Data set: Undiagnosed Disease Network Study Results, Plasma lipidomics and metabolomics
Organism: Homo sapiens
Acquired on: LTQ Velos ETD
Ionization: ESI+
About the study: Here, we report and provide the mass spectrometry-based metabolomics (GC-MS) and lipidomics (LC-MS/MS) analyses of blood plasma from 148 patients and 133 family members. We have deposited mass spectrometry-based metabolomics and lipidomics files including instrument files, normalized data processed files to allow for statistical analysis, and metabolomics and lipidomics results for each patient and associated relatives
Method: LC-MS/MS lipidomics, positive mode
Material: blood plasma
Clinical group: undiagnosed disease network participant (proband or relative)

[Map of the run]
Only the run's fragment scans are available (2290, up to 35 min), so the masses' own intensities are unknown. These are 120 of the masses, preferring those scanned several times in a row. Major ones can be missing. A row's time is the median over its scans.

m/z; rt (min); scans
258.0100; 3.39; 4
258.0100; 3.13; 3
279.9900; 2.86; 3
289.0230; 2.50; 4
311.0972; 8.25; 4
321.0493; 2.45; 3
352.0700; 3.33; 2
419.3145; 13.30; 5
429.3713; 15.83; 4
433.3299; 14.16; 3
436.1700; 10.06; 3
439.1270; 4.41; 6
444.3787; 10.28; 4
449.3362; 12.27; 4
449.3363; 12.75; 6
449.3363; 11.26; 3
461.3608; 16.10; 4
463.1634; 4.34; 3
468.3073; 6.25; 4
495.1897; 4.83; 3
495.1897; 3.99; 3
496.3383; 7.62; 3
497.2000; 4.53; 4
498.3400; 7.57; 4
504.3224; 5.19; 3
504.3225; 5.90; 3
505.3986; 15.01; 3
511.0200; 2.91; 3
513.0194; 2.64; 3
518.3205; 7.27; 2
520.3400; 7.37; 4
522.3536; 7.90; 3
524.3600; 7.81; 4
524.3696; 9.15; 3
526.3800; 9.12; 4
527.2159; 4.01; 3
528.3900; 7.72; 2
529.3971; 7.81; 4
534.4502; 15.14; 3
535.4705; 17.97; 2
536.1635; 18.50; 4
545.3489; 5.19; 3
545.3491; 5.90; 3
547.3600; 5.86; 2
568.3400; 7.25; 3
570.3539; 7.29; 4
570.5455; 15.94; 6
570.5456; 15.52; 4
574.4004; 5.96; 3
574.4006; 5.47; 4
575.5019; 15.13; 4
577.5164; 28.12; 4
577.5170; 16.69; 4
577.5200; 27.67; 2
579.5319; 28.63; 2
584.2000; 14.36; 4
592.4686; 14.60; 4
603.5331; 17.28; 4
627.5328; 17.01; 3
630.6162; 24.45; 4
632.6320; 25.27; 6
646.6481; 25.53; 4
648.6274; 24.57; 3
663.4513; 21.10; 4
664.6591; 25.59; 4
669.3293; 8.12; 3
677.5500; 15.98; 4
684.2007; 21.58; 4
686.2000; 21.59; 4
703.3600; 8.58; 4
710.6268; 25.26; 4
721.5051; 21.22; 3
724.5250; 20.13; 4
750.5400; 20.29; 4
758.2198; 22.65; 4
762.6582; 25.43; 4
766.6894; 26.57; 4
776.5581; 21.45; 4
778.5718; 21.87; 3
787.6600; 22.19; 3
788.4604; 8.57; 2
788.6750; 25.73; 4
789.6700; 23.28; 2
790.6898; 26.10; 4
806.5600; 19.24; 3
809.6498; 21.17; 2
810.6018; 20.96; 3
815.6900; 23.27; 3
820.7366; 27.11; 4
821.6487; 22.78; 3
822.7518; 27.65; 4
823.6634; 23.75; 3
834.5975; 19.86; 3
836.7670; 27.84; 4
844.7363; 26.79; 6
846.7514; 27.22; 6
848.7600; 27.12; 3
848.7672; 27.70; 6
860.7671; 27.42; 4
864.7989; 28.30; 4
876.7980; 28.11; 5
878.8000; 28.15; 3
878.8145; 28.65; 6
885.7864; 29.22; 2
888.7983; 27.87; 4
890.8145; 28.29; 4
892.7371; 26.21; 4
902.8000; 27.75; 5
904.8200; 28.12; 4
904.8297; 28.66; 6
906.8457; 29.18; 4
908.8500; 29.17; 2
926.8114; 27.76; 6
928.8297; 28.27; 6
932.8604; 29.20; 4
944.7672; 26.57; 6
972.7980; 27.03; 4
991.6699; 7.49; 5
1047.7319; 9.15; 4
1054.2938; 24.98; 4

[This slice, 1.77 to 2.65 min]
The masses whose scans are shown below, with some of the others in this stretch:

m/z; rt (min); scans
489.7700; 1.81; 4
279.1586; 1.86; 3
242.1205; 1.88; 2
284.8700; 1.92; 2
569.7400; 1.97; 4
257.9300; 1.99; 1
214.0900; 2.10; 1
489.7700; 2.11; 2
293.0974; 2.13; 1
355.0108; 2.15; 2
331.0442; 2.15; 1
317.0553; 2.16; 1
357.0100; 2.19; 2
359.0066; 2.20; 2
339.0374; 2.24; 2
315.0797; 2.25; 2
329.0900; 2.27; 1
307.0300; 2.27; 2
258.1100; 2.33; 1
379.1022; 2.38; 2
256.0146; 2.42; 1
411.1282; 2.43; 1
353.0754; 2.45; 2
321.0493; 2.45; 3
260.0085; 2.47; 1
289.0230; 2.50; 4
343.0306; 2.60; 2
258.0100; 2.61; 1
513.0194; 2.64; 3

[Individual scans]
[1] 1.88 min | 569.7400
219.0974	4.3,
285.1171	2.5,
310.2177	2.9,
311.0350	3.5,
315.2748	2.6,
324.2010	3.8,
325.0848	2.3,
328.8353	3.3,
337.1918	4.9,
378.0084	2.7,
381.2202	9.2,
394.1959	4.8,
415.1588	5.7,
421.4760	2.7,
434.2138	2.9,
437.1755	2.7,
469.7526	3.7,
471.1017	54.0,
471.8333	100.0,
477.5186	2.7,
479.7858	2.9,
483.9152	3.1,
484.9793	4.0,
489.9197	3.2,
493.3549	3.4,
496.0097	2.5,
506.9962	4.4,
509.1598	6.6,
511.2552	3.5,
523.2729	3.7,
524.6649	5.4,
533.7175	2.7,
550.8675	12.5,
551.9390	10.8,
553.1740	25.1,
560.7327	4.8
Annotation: Reads as inorganic or metal-containing ion. A better scan would help confirm this.

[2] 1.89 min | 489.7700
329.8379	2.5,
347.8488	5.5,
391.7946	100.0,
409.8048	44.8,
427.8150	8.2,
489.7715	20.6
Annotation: Reads as inorganic or metal-containing ion.

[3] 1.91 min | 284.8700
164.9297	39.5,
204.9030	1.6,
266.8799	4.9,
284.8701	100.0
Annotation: Reads as inorganic or metal-containing ion.

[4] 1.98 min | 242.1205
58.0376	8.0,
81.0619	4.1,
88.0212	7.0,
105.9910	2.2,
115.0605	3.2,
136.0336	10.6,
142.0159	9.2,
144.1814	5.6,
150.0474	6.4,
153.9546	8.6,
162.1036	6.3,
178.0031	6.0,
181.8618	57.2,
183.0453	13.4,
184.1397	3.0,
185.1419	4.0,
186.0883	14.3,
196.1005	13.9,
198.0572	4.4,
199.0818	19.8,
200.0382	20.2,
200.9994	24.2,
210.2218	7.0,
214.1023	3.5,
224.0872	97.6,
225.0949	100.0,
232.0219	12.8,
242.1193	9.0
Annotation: Best ion formula, uncertain: C12H20NO2S+. Class: Benzene and substituted derivatives.
Peak assignments:
  88.0212 = C3H6NS+
  136.0336 = C8H8S+•
  198.0572 = C9H12NO2S+
  224.0872 = C12H16O2S+•
  225.0949 = C12H17O2S+
  242.1193 = C12H20NO2S+ (precursor)

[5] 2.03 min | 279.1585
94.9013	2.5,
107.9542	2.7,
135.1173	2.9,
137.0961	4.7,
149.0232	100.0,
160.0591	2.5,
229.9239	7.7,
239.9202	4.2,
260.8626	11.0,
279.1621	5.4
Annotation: Likely formula C16H22O4 ([M+H]+, ion C16H23O4+). Class: Benzene and substituted derivatives.
Peak assignments:
  137.0961 = C9H13O+
  149.0232 = C8H5O3+

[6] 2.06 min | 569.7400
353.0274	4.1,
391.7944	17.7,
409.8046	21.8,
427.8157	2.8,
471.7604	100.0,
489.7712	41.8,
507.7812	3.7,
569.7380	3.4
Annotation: Reads as inorganic or metal-containing ion.

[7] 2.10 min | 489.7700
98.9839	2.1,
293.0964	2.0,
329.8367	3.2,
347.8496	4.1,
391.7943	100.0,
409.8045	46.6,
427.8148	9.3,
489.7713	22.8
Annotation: Reads as inorganic or metal-containing ion.

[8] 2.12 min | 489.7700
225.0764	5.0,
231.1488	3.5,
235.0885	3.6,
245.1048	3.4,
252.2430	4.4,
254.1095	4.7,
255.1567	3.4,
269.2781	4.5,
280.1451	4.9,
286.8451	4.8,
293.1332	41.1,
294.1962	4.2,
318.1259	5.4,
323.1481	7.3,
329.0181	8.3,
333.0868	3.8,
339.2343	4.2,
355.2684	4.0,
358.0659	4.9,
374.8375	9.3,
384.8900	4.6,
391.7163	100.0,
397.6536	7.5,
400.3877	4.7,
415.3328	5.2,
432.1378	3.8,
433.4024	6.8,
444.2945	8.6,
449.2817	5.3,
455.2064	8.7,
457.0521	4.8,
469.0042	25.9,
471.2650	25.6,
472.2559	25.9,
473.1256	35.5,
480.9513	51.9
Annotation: Reads as inorganic or metal-containing ion. A better scan would help confirm this.

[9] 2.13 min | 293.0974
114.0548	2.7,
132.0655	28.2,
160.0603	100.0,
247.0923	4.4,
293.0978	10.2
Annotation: Best structure, with high confidence: EDTA, O=C(O)CN(CCN(CC(=O)O)CC(=O)O)CC(=O)O (C10H16N2O8, [M+H]+). Class: Carboxylic acids and derivatives.
Chance of each structure for C10H16N2O8 [M+H]+:
  0.94 EDTA, O=C(O)CN(CCN(CC(=O)O)CC(=O)O)CC(=O)O
  0.06 not listed
Peak assignments:
  132.0655 = C5H10NO3+
  160.0603 = C6H10NO4+ (piece *CCN(CC(=O)O)CC(=O)O)
  247.0923 = C9H15N2O6+
  293.0978 = C10H17N2O8+ (precursor)

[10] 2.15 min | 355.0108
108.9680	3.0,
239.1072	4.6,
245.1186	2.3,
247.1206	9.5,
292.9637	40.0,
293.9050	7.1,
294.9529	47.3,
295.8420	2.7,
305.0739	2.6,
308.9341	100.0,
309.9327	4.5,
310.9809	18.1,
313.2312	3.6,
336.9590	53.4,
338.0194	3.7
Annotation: Reads as inorganic or metal-containing ion.

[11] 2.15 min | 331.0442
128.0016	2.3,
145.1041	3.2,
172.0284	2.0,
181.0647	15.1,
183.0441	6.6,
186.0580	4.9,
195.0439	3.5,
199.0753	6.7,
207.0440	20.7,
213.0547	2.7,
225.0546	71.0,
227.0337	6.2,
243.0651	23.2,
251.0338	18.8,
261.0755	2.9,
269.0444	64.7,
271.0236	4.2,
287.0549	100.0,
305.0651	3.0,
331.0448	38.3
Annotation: The ion is best explained as C16H11O8+.
Peak assignments:
  181.0647 = C13H9O+
  183.0441 = C12H7O2+
  199.0753 = C13H11O2+
  225.0546 = C14H9O3+
  227.0337 = C13H7O4+
  243.0651 = C14H11O4+
  269.0444 = C15H9O5+
  287.0549 = C15H11O6+
  331.0448 = C16H11O8+ (precursor)

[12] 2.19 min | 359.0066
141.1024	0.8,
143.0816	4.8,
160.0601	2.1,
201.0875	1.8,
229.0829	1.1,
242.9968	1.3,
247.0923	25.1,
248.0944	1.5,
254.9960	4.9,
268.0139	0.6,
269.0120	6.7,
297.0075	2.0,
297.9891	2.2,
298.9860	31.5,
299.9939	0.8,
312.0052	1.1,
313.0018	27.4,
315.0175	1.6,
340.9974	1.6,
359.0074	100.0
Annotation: Mass differences fit CH2O2 to 313.0018, C2H4O2 to 298.9860. Fragments with one fitting formula: 143.0816 C6H11N2O2+. Formula: undetermined. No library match.

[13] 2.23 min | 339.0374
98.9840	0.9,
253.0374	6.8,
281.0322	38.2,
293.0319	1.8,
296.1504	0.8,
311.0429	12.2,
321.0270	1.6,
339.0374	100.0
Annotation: Reads as metal adduct ion.

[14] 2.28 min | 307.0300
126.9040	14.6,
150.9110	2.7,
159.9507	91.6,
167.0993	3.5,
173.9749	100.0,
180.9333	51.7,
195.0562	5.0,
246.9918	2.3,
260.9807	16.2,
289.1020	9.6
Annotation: Reads as inorganic or metal-containing ion.

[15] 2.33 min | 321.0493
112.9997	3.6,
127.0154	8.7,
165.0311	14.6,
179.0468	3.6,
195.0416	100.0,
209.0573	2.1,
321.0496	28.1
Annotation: Candidate ion formulas, none certain: C8H19O9P2+, score 0.59. Top candidate: [M+H]+ of C8H18O9P2. Assuming C8H19O9P2+: fragments: 195.0416 C6H12O5P+, 165.0311 C5H10O4P+, 127.0154 C2H8O4P+. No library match.

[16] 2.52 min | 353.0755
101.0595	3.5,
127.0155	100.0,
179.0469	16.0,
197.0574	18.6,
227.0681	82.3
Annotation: Likely formula C9H22O10P2 ([M+H]+, ion C9H23O10P2+).
Chance of each structure for C9H22O10P2 [M+H]+:
  0.18 COP(=O)(OC)OCC(CO)(CO)COP(=O)(OC)OC (in silico)
  0.82 not listed
Peak assignments:
  127.0155 = C2H8O4P+
  179.0469 = C6H12O4P+
  197.0574 = C6H14O5P+
  227.0681 = C7H16O6P+

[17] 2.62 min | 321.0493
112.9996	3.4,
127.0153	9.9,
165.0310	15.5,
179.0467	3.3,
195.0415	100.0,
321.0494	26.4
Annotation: Candidate ion formulas, none certain: C8H19O9P2+, score 0.59; C14H15ClNaO5+, score 0.09. Top candidate: [M+H]+ of C8H18O9P2. Assuming C8H19O9P2+: fragments: 195.0415 C6H12O5P+, 165.0310 C5H10O4P+, 127.0153 C2H8O4P+. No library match.

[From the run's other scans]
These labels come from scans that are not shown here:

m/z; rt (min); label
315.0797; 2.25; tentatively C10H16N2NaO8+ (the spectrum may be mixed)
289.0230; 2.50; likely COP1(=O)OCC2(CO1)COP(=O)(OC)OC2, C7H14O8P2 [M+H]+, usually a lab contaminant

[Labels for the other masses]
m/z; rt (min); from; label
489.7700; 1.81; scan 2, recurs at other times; probably an inorganic or metal-containing ion (perhaps background, or a peak's tail)
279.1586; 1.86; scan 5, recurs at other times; probably C16H22O4 [M+H]+ (perhaps background, or a peak's tail)
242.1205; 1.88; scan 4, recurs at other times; tentatively C12H20NO2S+ (perhaps background, or a peak's tail)
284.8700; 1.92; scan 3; probably an inorganic or metal-containing ion
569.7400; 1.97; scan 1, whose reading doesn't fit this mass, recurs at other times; no label (perhaps background, or a peak's tail)
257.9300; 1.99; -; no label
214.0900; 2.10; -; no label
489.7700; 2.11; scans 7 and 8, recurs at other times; probably an inorganic or metal-containing ion (perhaps background, or a peak's tail)
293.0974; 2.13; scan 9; EDTA, C10H16N2O8 [M+H]+, usually a lab contaminant
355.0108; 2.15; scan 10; probably an inorganic or metal-containing ion
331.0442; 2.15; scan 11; C16H11O8+
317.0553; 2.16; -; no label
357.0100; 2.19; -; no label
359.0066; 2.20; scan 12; no label
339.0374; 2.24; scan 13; probably a metal adduct ion
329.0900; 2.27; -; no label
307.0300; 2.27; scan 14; probably an inorganic or metal-containing ion
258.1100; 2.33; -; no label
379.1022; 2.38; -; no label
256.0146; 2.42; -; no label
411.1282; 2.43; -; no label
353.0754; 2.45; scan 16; probably C9H22O10P2 [M+H]+
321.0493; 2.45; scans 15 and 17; no label
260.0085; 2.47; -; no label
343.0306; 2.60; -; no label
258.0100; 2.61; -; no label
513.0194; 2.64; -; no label